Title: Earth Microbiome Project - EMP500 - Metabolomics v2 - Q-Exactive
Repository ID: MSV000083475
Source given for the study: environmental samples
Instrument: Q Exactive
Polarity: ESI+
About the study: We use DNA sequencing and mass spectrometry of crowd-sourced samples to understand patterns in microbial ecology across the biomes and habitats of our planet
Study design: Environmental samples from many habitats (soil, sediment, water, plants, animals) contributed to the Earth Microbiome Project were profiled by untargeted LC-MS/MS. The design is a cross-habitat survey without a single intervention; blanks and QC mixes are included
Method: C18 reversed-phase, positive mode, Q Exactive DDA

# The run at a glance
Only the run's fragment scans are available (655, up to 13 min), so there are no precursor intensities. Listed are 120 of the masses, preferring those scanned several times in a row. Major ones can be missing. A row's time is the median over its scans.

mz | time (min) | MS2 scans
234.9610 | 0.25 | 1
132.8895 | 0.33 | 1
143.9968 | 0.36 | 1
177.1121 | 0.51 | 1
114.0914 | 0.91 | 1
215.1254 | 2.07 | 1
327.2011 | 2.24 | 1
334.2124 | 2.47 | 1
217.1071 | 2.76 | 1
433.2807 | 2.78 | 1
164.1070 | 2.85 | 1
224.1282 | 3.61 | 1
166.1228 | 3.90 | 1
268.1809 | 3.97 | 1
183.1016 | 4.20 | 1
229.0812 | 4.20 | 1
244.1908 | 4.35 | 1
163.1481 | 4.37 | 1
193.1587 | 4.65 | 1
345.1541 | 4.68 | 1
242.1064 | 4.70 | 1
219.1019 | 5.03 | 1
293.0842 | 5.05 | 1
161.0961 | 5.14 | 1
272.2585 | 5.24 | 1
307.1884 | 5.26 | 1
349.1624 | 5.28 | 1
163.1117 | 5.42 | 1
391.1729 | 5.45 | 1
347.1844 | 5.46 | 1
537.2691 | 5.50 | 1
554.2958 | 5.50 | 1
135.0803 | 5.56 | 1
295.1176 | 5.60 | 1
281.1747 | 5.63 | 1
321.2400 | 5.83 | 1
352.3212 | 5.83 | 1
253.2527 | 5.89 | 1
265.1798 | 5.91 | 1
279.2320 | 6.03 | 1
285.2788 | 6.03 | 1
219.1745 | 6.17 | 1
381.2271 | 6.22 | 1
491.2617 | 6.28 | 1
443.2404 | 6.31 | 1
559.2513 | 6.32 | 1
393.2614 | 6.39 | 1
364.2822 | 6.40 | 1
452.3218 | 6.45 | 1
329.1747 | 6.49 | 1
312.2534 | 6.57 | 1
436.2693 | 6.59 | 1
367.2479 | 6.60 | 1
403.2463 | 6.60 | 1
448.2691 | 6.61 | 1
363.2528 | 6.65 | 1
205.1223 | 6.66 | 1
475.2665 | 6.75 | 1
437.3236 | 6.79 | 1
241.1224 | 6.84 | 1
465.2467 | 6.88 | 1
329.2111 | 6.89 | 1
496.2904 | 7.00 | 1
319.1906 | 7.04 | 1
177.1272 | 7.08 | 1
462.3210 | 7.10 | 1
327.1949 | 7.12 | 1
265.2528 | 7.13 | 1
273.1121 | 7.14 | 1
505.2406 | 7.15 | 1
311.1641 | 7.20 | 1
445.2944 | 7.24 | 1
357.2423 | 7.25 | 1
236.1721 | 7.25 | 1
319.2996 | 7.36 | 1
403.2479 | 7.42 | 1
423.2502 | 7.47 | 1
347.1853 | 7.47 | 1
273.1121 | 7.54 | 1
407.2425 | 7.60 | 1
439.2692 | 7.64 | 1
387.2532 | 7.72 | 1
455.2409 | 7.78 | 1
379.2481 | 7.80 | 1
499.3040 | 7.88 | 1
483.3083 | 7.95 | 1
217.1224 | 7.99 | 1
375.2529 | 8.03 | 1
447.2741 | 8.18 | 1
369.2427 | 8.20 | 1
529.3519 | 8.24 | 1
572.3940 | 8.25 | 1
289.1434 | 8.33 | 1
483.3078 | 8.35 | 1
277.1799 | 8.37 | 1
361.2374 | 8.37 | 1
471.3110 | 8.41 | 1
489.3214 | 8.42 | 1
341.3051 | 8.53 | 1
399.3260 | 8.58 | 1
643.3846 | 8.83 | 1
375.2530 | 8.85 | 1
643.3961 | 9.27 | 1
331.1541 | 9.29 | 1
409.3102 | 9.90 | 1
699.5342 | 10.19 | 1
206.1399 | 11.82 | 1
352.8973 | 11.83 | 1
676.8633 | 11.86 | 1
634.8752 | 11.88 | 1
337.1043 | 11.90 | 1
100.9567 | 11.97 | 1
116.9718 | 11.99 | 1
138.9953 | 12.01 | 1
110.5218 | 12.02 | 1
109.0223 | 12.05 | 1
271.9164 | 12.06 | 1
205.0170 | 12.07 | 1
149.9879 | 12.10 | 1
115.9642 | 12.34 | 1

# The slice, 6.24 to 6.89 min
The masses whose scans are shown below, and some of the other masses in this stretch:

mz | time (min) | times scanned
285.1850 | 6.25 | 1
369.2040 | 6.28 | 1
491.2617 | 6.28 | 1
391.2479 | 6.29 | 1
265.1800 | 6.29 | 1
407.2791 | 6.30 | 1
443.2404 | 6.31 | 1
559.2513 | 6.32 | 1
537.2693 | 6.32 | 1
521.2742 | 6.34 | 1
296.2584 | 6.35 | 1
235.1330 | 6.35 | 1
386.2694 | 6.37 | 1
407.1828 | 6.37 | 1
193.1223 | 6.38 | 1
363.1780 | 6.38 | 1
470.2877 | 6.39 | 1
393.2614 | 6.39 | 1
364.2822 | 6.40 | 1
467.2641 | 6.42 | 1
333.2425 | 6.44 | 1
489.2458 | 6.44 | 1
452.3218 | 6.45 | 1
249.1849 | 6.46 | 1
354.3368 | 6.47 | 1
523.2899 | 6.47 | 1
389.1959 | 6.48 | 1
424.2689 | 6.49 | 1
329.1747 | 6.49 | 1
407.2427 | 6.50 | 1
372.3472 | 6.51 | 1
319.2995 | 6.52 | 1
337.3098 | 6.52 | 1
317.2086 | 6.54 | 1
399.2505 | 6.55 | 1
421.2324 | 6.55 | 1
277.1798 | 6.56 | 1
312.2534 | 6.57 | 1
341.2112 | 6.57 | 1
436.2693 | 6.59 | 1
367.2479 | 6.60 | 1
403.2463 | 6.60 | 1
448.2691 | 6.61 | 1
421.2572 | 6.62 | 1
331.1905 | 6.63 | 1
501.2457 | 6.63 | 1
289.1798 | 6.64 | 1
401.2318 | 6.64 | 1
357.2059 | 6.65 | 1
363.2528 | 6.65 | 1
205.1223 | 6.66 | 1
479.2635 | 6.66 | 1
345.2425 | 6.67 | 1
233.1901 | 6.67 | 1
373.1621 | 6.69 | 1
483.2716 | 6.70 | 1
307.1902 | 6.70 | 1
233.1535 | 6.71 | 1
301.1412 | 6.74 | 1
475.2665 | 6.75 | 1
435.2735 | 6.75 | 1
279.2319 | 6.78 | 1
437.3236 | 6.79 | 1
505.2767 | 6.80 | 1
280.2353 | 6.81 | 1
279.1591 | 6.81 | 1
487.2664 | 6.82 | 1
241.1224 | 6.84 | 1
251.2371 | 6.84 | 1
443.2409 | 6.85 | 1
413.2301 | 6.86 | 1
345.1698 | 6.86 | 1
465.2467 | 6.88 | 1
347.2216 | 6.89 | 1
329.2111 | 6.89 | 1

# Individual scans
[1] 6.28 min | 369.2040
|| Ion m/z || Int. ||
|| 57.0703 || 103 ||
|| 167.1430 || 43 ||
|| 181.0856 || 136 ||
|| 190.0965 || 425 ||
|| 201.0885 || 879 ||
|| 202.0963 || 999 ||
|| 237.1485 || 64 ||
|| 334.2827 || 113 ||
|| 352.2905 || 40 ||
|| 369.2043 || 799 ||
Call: Ion formula probably C21H30NaO4+. Another ion of the same compound would help confirm this. Confidence 0.69.
Peak formulas, by exact mass:
  57.0703: C4H9+
  167.1430: C11H19O+
  181.0856: C10H13O3+ loss of C11H17NaO
  201.0885: C11H14NaO2+ loss of C10H16O2
  202.0963: C11H15NaO2+•
  237.1485: C14H21O3+ loss of C7H9NaO
  369.2043: precursor

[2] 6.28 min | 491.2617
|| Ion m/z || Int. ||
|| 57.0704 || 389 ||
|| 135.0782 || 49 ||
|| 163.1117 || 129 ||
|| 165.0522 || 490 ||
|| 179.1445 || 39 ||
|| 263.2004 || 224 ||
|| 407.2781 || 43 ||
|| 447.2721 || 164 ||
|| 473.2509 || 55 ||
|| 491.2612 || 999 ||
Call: Ion formula probably C25H40NaO8+. Confidence 0.81.
Peak formulas, by exact mass:
  57.0704: C4H9+
  135.0782: C7H12NaO+
  163.1117: C11H15O+
  165.0522: C7H10NaO3+
  263.2004: C17H27O2+
  447.2721: C24H40NaO6+ loss of CO2
  473.2509: C25H38NaO7+ loss of H2O
  491.2612: precursor

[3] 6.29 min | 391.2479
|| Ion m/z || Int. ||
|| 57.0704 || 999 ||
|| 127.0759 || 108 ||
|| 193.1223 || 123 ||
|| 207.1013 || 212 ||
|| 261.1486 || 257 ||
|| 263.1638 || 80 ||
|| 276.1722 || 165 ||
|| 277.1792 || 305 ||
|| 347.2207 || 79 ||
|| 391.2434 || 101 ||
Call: Likely formula C23H34O5 ([M+H]+, ion C23H35O5+). Confidence 0.75.
Peak formulas, by exact mass:
  57.0704: C4H9+
  127.0759: C7H11O2+
  193.1223: C12H17O2+ loss of C11H18O3
  207.1013: C12H15O3+ loss of C11H20O2
  261.1486: C16H21O3+ loss of C7H14O2
  263.1638: C16H23O3+ loss of C7H12O2
  276.1722: C17H24O3+•
  277.1792: C17H25O3+ loss of C6H10O2
  347.2207: C21H31O4+ loss of C2H4O
  391.2434: precursor

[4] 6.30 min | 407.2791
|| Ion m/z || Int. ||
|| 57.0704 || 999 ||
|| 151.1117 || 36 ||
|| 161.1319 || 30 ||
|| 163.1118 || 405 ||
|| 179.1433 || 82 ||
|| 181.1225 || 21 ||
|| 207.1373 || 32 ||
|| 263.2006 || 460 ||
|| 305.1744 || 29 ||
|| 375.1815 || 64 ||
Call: Ion formula probably C24H39O5+. Confidence 0.82.
Peak formulas, by exact mass:
  57.0704: C4H9+
  163.1118: C11H15O+
  179.1433: C12H19O+
  263.2006: C17H27O2+ loss of C7H12O3

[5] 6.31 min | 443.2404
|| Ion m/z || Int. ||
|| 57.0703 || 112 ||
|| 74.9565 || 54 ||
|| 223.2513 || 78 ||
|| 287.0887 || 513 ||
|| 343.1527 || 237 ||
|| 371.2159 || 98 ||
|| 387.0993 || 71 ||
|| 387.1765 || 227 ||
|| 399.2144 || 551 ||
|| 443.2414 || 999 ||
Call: Ion formula probably C24H36NaO6+. Confidence 0.89.
Possible structures for C24H36O6 [M+Na]+ (probability):
  CC1C=C2C=CC(C)C(CCC3CC(O)CC(=O)O3)C2C(OC(=O)C(C)C(C)O)C1, p=11%
  something else, p=89%
Peak formulas, by exact mass:
  57.0703: C4H9+
  287.0887: C14H16NaO5+ loss of C10H20O
  343.1527: C18H24NaO5+ loss of C6H12O
  387.1765: C20H28NaO6+ loss of C4H8
  399.2144: C22H32NaO5+ loss of C2H4O
  443.2414: precursor

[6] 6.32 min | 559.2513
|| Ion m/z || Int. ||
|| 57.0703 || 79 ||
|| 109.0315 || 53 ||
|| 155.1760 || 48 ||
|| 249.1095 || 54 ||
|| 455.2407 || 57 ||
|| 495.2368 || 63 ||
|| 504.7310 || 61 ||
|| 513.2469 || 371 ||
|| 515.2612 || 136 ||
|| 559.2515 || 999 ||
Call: Composition C28H40NaO10+; not identified further. Confidence 0.96.
Peak formulas, by exact mass:
  57.0703: C4H9+
  249.1095: C12H18NaO4+
  455.2407: C25H36NaO6+ loss of C3H4O4
  495.2368: C27H36NaO7+ loss of CH2O2 + H2O
  513.2469: C27H38NaO8+ loss of CH2O2
  515.2612: C27H40NaO8+ loss of CO2
  559.2515: precursor

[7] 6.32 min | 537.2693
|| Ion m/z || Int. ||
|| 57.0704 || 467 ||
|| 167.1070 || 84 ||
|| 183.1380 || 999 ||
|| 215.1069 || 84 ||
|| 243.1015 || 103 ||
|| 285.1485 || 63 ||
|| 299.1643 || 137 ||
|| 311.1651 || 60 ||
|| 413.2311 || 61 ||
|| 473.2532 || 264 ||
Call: Likely formula C28H40O10 ([M+H]+, ion C28H41O10+). Confidence 0.84.
Peak formulas, by exact mass:
  57.0704: C4H9+
  167.1070: C10H15O2+
  183.1380: C11H19O2+
  215.1069: C14H15O2+
  243.1015: C15H15O3+
  285.1485: C18H21O3+
  299.1643: C19H23O3+
  311.1651: C20H23O3+
  413.2311: C25H33O5+ loss of C3H8O5
  473.2532: C27H37O7+ loss of CH2O2 + H2O

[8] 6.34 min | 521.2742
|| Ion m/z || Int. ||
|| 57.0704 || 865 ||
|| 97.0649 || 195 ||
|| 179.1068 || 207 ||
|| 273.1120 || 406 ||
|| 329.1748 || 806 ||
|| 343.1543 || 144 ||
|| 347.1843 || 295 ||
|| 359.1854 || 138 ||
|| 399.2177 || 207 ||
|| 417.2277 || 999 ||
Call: Likely formula C28H40O9 ([M+H]+, ion C28H41O9+). Confidence 0.86.
Peak formulas, by exact mass:
  57.0704: C4H9+
  97.0649: C6H9O+
  179.1068: C11H15O2+
  273.1120: C16H17O4+
  329.1748: C20H25O4+ loss of C8H16O5
  343.1543: C20H23O5+ loss of C8H18O4
  347.1843: C20H27O5+ loss of C8H14O4
  359.1854: C21H27O5+ loss of C7H14O4
  399.2177: C24H31O5+ loss of C4H10O4
  417.2277: C24H33O6+ loss of C4H8O3

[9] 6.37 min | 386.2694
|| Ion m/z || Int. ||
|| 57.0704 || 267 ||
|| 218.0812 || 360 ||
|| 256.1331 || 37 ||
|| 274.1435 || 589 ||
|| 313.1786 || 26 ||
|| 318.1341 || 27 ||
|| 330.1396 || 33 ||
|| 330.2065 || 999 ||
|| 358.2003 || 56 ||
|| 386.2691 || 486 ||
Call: Likely formula C24H35NO3 ([M+H]+, ion C24H36NO3+). Confidence 0.96.
Peak formulas, by exact mass:
  57.0704: C4H9+
  218.0812: C12H12NO3+ loss of C12H24
  274.1435: C16H20NO3+ loss of C8H16
  330.2065: C20H28NO3+ loss of C4H8
  386.2691: precursor

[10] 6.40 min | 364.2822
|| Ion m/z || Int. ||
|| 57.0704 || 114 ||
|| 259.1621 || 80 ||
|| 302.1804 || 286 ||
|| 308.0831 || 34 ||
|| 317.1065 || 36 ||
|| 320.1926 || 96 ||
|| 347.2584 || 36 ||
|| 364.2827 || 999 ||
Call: Ion formula probably C20H39NNaO3+. Another ion of the same compound would help confirm this.

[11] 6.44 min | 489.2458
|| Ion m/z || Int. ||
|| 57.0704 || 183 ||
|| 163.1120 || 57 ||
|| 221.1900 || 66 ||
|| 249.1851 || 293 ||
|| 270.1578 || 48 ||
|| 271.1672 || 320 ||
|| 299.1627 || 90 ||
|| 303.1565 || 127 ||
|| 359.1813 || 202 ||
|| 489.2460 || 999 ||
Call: Ion formula probably C25H38NaO8+. Confidence 0.73.
Peak formulas, by exact mass:
  57.0704: C4H9+
  163.1120: C11H15O+
  221.1900: C15H25O+
  249.1851: C16H25O2+
  271.1672: C16H24NaO2+
  299.1627: C17H24NaO3+ loss of C8H14O5
  303.1565: C16H24NaO4+ loss of C9H14O4
  489.2460: precursor

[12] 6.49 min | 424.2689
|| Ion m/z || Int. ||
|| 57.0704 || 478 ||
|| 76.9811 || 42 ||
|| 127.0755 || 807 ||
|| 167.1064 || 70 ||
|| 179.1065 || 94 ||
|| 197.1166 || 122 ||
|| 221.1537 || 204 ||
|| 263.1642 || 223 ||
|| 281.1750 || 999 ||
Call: Likely formula C23H34O6 ([M+NH4]+, ion C23H38NO6+). Confidence 0.87.
Peak formulas, by exact mass:
  57.0704: C4H9+
  127.0755: C7H11O2+
  167.1064: C10H15O2+
  179.1065: C11H15O2+
  197.1166: C11H17O3+
  221.1537: C14H21O2+
  263.1642: C16H23O3+ loss of C7H15NO3
  281.1750: C16H25O4+ loss of C7H13NO2

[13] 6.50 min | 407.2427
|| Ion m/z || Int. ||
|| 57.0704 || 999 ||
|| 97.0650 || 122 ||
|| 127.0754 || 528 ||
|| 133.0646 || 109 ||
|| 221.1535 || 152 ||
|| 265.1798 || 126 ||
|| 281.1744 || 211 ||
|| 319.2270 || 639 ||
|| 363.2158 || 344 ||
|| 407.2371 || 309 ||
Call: Elutes with scan 12, and together they fit one molecule, C23H34O6, as [M+NH4]+ there and [M+H]+ here. The ion is then C23H35O6+.
Peak formulas, by exact mass:
  57.0704: C4H9+
  97.0650: C6H9O+
  127.0754: C7H11O2+
  133.0646: C9H9O+
  221.1535: C14H21O2+ loss of C9H14O4
  265.1798: C16H25O3+ loss of C7H10O3
  281.1744: C16H25O4+ loss of C7H10O2
  319.2270: C20H31O3+ loss of C3H4O3
  363.2158: C21H31O5+ loss of C2H4O

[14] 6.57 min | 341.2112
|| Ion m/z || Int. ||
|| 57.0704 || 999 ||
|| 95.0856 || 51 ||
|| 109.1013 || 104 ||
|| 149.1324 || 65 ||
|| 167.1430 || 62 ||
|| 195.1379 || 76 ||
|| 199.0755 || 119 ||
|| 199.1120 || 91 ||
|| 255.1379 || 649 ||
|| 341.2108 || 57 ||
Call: Composition C22H29O3+; not identified further. Confidence 1.00.
Peak formulas, by exact mass:
  57.0704: C4H9+
  95.0856: C7H11+
  109.1013: C8H13+
  149.1324: C11H17+ loss of C11H12O3
  167.1430: C11H19O+ loss of C11H10O2
  195.1379: C12H19O2+ loss of C10H10O
  199.0755: C13H11O2+ loss of C9H18O
  199.1120: C14H15O+ loss of C8H14O2
  255.1379: C17H19O2+ loss of C5H10O
  341.2108: precursor

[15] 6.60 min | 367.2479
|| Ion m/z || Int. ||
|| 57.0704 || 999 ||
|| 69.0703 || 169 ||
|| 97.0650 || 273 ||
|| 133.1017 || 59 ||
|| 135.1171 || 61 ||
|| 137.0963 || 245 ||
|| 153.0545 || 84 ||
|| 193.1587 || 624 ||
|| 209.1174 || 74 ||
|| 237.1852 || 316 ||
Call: Composition C21H35O5+; not identified further. Confidence 0.98.
Peak formulas, by exact mass:
  57.0704: C4H9+
  69.0703: C5H9+
  97.0650: C6H9O+
  133.1017: C10H13+
  135.1171: C10H15+
  137.0963: C9H13O+
  153.0545: C8H9O3+
  193.1587: C13H21O+ loss of C8H14O4
  209.1174: C12H17O3+ loss of C9H18O2
  237.1852: C15H25O2+ loss of C6H10O3

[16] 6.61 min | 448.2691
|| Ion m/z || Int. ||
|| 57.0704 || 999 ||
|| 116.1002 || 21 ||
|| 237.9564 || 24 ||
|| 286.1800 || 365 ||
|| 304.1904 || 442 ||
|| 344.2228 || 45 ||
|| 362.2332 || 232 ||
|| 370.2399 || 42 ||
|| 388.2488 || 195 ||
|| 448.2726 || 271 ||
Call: Ion formula probably C25H38NO6+. Confidence 0.60.
Peak formulas, by exact mass:
  57.0704: C4H9+
  286.1800: C18H24NO2+ loss of C7H14O4
  304.1904: C18H26NO3+ loss of C7H12O3
  344.2228: C21H30NO3+ loss of C4H8O3
  362.2332: C21H32NO4+ loss of C4H6O2
  388.2488: C23H34NO4+ loss of C2H4O2
  448.2726: precursor

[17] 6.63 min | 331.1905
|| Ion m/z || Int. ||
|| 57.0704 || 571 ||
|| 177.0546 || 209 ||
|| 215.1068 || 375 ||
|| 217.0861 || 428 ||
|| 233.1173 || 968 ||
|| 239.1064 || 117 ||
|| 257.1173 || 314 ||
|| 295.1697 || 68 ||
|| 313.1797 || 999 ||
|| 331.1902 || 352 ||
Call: Composition C20H27O4+; not identified further. Confidence 1.00.
Peak formulas, by exact mass:
  57.0704: C4H9+
  177.0546: C10H9O3+ loss of C10H18O
  215.1068: C14H15O2+ loss of C6H12O2
  217.0861: C13H13O3+ loss of C7H14O
  233.1173: C14H17O3+ loss of C6H10O
  257.1173: C16H17O3+ loss of C4H10O
  295.1697: C20H23O2+ loss of 2 H2O
  313.1797: C20H25O3+ loss of H2O
  331.1902: precursor

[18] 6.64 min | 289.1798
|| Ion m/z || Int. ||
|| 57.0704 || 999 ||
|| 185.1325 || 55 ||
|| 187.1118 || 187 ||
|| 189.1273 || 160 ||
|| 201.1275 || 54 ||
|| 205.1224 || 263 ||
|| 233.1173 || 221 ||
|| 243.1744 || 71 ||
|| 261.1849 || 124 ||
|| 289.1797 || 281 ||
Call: Composition C18H25O3+; not identified further. Confidence 0.99.
Peak formulas, by exact mass:
  57.0704: C4H9+
  185.1325: C14H17+ loss of C4H8O3
  187.1118: C13H15O+ loss of C5H10O2
  189.1273: C13H17O+ loss of C5H8O2
  201.1275: C14H17O+ loss of C4H8O2
  205.1224: C13H17O2+ loss of C5H8O
  233.1173: C14H17O3+ loss of C4H8
  243.1744: C17H23O+ loss of CH2O2
  261.1849: C17H25O2+ loss of CO
  289.1797: precursor

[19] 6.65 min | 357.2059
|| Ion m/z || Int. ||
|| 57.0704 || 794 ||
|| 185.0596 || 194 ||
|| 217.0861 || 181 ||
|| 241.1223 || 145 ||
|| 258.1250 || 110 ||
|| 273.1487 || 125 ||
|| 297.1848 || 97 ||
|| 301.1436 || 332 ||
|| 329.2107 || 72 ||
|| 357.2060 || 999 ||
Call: Composition C22H29O4+; not identified further. Confidence 1.00.
Peak formulas, by exact mass:
  57.0704: C4H9+
  185.0596: C12H9O2+ loss of C10H20O2
  217.0861: C13H13O3+ loss of C9H16O
  241.1223: C16H17O2+ loss of C6H12O2
  258.1250: C16H18O3+•
  273.1487: C17H21O3+ loss of C5H8O
  297.1848: C20H25O2+ loss of C2H4O2
  301.1436: C18H21O4+ loss of C4H8
  329.2107: C21H29O3+ loss of CO
  357.2060: precursor

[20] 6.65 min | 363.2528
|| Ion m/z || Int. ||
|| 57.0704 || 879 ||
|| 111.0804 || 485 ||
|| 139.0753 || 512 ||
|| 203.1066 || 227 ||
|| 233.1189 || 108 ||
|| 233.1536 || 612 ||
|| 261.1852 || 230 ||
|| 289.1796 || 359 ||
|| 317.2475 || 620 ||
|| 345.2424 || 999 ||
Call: Composition C22H35O4+; not identified further. Confidence 1.00.
Peak formulas, by exact mass:
  57.0704: C4H9+
  111.0804: C7H11O+
  139.0753: C8H11O2+
  203.1066: C13H15O2+ loss of C9H20O2
  233.1536: C15H21O2+ loss of C7H14O2
  261.1852: C17H25O2+ loss of C5H10O2
  289.1796: C18H25O3+ loss of C4H10O
  317.2475: C21H33O2+ loss of CH2O2
  345.2424: C22H33O3+ loss of H2O

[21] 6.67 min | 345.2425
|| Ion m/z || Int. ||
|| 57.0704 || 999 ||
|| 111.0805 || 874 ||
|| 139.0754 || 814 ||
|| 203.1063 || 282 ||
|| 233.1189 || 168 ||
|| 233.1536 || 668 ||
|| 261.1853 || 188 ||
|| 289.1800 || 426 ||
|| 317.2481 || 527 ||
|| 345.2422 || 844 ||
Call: Composition C22H33O3+; not identified further. Confidence 1.00.
Peak formulas, by exact mass:
  57.0704: C4H9+
  111.0805: C7H11O+
  139.0754: C8H11O2+
  203.1063: C13H15O2+ loss of C9H18O
  233.1536: C15H21O2+ loss of C7H12O
  261.1853: C17H25O2+ loss of C5H8O
  289.1800: C18H25O3+ loss of C4H8
  317.2481: C21H33O2+ loss of CO
  345.2422: precursor

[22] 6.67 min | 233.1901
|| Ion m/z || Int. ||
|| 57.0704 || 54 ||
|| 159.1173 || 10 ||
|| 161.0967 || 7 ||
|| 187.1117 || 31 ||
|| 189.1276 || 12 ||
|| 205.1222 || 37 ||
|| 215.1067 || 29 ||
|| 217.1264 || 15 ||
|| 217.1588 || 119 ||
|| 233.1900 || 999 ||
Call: Composition C16H25O+; not identified further. Confidence 0.95.
Peak formulas, by exact mass:
  57.0704: C4H9+ loss of C12H16O
  159.1173: C12H15+ loss of C4H10O
  161.0967: C11H13O+ loss of C5H12
  189.1276: C13H17O+ loss of C3H8
  217.1588: C15H21O+ loss of CH4
  233.1900: precursor

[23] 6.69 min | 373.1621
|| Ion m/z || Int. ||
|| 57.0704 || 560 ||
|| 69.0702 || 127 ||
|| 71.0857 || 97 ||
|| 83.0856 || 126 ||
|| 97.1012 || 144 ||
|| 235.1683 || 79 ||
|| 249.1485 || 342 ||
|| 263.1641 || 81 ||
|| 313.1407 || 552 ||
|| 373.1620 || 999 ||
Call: Likely formula C19H26O6 ([M+Na]+, ion C19H26NaO6+). Confidence 0.92.
Peak formulas, by exact mass:
  57.0704: C4H9+
  69.0702: C5H9+
  71.0857: C5H11+
  83.0856: C6H11+
  97.1012: C7H13+
  249.1485: C15H21O3+ loss of C4H5NaO3
  263.1641: C16H23O3+ loss of C3H3NaO3
  313.1407: C17H22NaO4+ loss of C2H4O2
  373.1620: precursor

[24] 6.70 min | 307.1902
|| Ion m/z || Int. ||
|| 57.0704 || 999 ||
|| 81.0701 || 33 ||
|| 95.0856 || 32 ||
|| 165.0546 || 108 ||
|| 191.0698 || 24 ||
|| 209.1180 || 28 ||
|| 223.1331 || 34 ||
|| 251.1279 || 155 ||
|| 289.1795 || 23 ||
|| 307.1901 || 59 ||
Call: Likely formula C18H26O4 ([M+H]+, ion C18H27O4+). Confidence 0.84.
Peak formulas, by exact mass:
  57.0704: C4H9+
  165.0546: C9H9O3+ loss of C9H18O
  251.1279: C14H19O4+ loss of C4H8
  307.1901: precursor

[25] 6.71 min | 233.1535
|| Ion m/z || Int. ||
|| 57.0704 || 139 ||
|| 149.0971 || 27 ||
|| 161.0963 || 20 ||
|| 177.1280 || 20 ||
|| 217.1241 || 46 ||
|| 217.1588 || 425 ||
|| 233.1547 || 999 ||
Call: Composition C15H21O2+; not identified further.

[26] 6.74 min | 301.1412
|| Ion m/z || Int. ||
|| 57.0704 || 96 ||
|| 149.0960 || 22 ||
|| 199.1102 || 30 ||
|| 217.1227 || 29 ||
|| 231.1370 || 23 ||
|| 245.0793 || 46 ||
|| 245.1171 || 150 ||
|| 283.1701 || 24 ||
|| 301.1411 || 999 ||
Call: [M+Na]+ of C16H22O4; probably Dibutyl phthalate, CCCCOC(=O)c1ccccc1C(=O)OCCCC or a near isomer. Confidence 0.78. Likely class: Benzene and substituted derivatives.
Peak formulas, by exact mass:
  57.0704: C4H9+
  149.0960: C10H13O+ loss of C6H9NaO3
  199.1102: C12H16NaO+ loss of C4H6O3
  217.1227: C14H17O2+ loss of C2H5NaO2
  231.1370: C15H19O2+ loss of CH3NaO2
  245.0793: C12H14NaO4+ loss of C4H8
  245.1171: C15H17O3+
  301.1411: precursor

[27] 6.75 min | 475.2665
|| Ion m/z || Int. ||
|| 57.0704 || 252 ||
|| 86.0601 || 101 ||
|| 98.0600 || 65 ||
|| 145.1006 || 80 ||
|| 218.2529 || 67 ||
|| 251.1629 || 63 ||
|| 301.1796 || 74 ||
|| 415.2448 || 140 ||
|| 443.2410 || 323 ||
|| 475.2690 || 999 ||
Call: Ion formula probably C25H40NaO7+. Confidence 0.66.
Peak formulas, by exact mass:
  57.0704: C4H9+
  145.1006: C11H13+
  301.1796: C19H25O3+
  415.2448: C23H36NaO5+ loss of C2H4O2
  443.2410: C24H36NaO6+ loss of CH4O
  475.2690: precursor

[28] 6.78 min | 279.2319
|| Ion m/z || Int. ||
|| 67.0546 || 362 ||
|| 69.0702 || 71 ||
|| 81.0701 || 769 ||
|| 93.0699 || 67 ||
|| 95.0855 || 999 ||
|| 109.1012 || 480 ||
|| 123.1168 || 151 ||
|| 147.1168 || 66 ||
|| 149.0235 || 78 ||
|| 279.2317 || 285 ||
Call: Composition C18H31O2+; not identified further. Confidence 1.00. Likely class: Fatty Acyls.
Peak formulas, by exact mass:
  67.0546: C5H7+
  69.0702: C5H9+
  81.0701: C6H9+ loss of C12H22O2
  93.0699: C7H9+ loss of C11H22O2
  95.0855: C7H11+ loss of C11H20O2
  109.1012: C8H13+ loss of C10H18O2
  123.1168: C9H15+ loss of C9H16O2
  147.1168: C11H15+ loss of C7H16O2
  279.2317: precursor

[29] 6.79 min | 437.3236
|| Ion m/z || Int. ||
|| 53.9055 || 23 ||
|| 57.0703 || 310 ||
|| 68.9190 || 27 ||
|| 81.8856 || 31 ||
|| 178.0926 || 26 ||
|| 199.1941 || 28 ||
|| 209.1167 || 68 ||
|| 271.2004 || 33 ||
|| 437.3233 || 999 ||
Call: Low-mass fragments fit 57.0703 C4H9+. Formula: undetermined. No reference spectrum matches.

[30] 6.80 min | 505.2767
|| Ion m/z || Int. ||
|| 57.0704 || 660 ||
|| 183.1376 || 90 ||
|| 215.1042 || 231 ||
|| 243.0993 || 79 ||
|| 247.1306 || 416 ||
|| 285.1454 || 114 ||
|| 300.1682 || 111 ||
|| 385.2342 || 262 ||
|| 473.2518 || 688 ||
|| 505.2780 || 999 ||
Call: Low-mass fragments fit 57.0704 C4H9+. Formula: undetermined. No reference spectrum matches.

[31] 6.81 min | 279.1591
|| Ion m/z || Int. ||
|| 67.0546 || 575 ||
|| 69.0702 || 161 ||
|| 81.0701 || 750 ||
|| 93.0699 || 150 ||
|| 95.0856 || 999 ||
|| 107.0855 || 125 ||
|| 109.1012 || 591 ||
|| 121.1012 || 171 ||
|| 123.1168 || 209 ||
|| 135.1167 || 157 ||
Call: Elutes with scan 26, and the two masses fit one molecule, C16H22O4, as [M+Na]+ there and [M+H]+ here. So this ion is probably C16H23O4+.
Peak formulas, by exact mass:
  67.0546: C5H7+
  69.0702: C5H9+
  81.0701: C6H9+ loss of C10H14O4
  93.0699: C7H9+ loss of C9H14O4
  95.0856: C7H11+ loss of C9H12O4
  107.0855: C8H11+ loss of C8H12O4
  109.1012: C8H13+ loss of C8H10O4
  121.1012: C9H13+ loss of C7H10O4
  123.1168: C9H15+ loss of C7H8O4
  135.1167: C10H15+ loss of C6H8O4

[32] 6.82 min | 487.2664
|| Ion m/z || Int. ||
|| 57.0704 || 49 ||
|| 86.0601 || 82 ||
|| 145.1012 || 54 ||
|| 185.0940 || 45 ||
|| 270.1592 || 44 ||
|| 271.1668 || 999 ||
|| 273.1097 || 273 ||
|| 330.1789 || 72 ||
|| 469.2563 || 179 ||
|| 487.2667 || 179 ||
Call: Mass differences fit H2O to 469.2563. Low-mass fragments fit 145.1012 C11H13+, 86.0601 C4H8NO+. Formula: undetermined. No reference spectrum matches.

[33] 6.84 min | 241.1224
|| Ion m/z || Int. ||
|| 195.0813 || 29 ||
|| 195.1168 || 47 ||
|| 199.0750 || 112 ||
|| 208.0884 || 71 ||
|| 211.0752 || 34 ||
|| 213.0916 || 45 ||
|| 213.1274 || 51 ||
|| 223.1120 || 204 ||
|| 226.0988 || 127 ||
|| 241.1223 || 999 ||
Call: Composition C16H17O2+; not identified further. Confidence 1.00.
Peak formulas, by exact mass:
  195.0813: C14H11O+ loss of C2H6O
  195.1168: C15H15+ loss of CH2O2
  199.0750: C13H11O2+ loss of C3H6
  208.0884: C15H12O+•
  211.0752: C14H11O2+ loss of C2H6
  213.0916: C14H13O2+ loss of C2H4
  213.1274: C15H17O+ loss of CO
  223.1120: C16H15O+ loss of H2O
  226.0988: C15H14O2+•
  241.1223: precursor

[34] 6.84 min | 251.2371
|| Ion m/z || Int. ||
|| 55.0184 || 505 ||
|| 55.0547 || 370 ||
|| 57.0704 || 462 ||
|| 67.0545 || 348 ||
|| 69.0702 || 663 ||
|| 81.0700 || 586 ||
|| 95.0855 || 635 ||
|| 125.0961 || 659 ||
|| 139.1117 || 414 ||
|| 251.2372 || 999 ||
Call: Composition C17H31O+; not identified further. Confidence 1.00.
Peak formulas, by exact mass:
  55.0184: C3H3O+ loss of C14H28
  55.0547: C4H7+ loss of C13H24O
  57.0704: C4H9+ loss of C13H22O
  67.0545: C5H7+ loss of C12H24O
  69.0702: C5H9+ loss of C12H22O
  81.0700: C6H9+ loss of C11H22O
  95.0855: C7H11+ loss of C10H20O
  125.0961: C8H13O+ loss of C9H18
  139.1117: C9H15O+ loss of C8H16
  251.2372: precursor

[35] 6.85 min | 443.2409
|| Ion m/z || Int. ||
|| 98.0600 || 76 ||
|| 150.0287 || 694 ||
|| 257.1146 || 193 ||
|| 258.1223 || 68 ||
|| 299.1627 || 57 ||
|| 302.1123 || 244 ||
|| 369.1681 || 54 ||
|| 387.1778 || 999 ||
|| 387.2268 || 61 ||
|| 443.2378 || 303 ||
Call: Likely formula C24H36O6 ([M+Na]+, ion C24H36NaO6+). Confidence 0.86.
Peak formulas, by exact mass:
  257.1146: C14H18NaO3+ loss of C10H18O3
  299.1627: C17H24NaO3+ loss of C7H12O3
  302.1123: C15H19NaO5+•
  369.1681: C20H26NaO5+ loss of C4H10O
  387.1778: C20H28NaO6+ loss of C4H8
  443.2378: precursor

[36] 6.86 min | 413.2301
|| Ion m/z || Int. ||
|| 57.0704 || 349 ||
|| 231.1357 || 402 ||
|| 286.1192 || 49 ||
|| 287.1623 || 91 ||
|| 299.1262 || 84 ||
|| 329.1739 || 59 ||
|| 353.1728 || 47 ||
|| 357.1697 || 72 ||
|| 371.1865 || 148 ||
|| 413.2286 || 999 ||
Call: Ion formula probably C23H34NaO5+. Confidence 0.81.
Peak formulas, by exact mass:
  57.0704: C4H9+
  231.1357: C13H20NaO2+ loss of C10H14O3
  287.1623: C16H24NaO3+ loss of C7H10O2
  299.1262: C16H20NaO4+ loss of C7H14O
  329.1739: C20H25O4+
  353.1728: C20H26NaO4+ loss of C3H8O
  413.2286: precursor

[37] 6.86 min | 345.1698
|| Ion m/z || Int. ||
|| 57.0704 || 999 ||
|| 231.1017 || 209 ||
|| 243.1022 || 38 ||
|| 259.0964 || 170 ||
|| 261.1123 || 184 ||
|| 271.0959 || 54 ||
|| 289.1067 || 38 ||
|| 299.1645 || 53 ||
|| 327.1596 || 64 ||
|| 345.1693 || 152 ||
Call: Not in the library, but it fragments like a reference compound (C=C1C(=O)OC2C1CC(=O)C(C)C(O)(C(=O)C=CC)C2OC(=O)C(C)CC) offset by -34.0055 = -H2O2. That gives C20H24O5 ([M+H]+). The scaffold is a hypothesis.
Peak formulas, by exact mass:
  57.0704: C4H9+
  231.1017: C14H15O3+ loss of C6H10O2
  243.1022: C15H15O3+ loss of C5H10O2
  259.0964: C15H15O4+ loss of C5H10O
  261.1123: C15H17O4+ loss of C5H8O
  345.1693: precursor

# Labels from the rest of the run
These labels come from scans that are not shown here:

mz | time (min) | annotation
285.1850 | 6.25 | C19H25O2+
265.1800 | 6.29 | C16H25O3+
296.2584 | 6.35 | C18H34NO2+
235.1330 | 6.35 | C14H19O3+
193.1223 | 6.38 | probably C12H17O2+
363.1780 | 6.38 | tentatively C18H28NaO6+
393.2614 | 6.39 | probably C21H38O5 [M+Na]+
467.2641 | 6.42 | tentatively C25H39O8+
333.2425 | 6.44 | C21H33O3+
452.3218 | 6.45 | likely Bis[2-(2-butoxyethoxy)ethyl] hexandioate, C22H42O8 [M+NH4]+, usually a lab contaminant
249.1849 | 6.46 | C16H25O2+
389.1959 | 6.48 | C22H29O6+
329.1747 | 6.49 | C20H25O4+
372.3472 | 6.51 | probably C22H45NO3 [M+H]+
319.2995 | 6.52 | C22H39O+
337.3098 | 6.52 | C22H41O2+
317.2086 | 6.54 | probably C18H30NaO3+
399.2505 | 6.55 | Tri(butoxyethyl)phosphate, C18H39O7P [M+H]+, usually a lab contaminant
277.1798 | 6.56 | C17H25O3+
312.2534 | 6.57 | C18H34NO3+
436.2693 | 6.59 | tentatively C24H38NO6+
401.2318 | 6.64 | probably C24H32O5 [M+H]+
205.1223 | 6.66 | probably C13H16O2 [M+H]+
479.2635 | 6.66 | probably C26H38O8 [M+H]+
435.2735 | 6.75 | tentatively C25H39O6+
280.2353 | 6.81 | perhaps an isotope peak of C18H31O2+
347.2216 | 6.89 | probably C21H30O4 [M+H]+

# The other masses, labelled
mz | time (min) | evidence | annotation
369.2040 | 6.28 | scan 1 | tentatively C21H30NaO4+
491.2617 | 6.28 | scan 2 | tentatively C25H40NaO8+
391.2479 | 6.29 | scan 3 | probably C23H34O5 [M+H]+
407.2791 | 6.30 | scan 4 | tentatively C24H39O5+
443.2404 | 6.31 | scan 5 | tentatively C24H36NaO6+
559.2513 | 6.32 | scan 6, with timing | probably [M+Na]+ of the molecule that gives 537.2693 (C28H40O10)
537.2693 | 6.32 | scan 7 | probably C28H40O10 [M+H]+
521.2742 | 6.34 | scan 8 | probably C28H40O9 [M+H]+
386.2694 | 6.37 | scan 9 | probably C24H35NO3 [M+H]+
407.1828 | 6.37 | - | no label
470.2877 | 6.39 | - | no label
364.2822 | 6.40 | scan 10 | tentatively C20H39NNaO3+
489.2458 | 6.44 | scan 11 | tentatively C25H38NaO8+
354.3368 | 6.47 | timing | probably [M+H-H2O]+ of the molecule that gives 372.3472 (C22H45NO3)
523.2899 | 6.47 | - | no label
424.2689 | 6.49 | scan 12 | probably C23H34O6 [M+NH4]+
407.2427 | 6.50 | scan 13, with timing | probably [M+H]+ of the molecule that gives 424.2689 (C23H34O6)
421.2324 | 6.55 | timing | probably [M+Na]+ of the molecule that gives 399.2505 (Tri(butoxyethyl)phosphate), usually a lab contaminant
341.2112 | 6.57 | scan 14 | C22H29O3+
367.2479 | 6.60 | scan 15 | C21H35O5+
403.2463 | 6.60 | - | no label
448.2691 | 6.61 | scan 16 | tentatively C25H38NO6+
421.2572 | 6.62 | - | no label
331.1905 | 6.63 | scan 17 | C20H27O4+
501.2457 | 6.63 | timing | probably [M+Na]+ of the molecule that gives 479.2635 (C26H38O8)
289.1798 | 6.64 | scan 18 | C18H25O3+
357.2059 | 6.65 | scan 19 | C22H29O4+
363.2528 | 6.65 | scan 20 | C22H35O4+
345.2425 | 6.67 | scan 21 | C22H33O3+
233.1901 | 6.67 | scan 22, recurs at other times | C16H25O+ (perhaps background, or a peak's tail)
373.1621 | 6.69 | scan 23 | probably C19H26O6 [M+Na]+
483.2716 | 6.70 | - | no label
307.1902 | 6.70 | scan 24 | probably C18H26O4 [M+H]+
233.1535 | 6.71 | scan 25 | probably C15H21O2+
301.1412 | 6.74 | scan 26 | likely Dibutyl phthalate or an isomer, C16H22O4 [M+Na]+, usually a lab contaminant
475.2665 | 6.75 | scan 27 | tentatively C25H40NaO7+
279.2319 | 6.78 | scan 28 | C18H31O2+
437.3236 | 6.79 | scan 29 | no label
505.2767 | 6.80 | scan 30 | no label
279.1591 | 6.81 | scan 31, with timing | probably [M+H]+ of the molecule that gives 301.1412 (likely Dibutyl phthalate or an isomer), usually a lab contaminant
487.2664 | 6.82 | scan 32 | no label
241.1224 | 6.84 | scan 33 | C16H17O2+
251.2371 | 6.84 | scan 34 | C17H31O+
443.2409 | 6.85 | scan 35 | probably C24H36O6 [M+Na]+
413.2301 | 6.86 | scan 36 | tentatively C23H34NaO5+
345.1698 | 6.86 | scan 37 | probably C20H24O5 [M+H]+
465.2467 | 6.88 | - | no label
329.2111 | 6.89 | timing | probably [M+H-H2O]+ of the molecule that gives 347.2216 (C21H30O4)

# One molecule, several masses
- At 6.32 min, 2 masses probably come from one molecule, C28H40O10: 537.2693 [M+H]+ and 559.2513 [M+Na]+.
- At 6.49 min, 2 masses probably come from one molecule, C23H34O6: 424.2689 [M+NH4]+ and 407.2427 [M+H]+.
- At 6.51 min, 2 masses probably come from one molecule, C22H45NO3: 372.3472 [M+H]+ and 354.3368 [M+H-H2O]+.
- At 6.55 min, 2 masses probably come from one molecule, Tri(butoxyethyl)phosphate (C18H39O7P), usually a lab contaminant: 399.2505 [M+H]+ and 421.2324 [M+Na]+.
- At 6.66 min, 2 masses probably come from one molecule, C26H38O8: 479.2635 [M+H]+ and 501.2457 [M+Na]+.
- At 6.74 min, 2 masses probably come from one molecule, likely Dibutyl phthalate or an isomer (C16H22O4), usually a lab contaminant: 301.1412 [M+Na]+ and 279.1591 [M+H]+.
- At 6.89 min, 2 masses probably come from one molecule, C21H30O4: 347.2216 [M+H]+ and 329.2111 [M+H-H2O]+.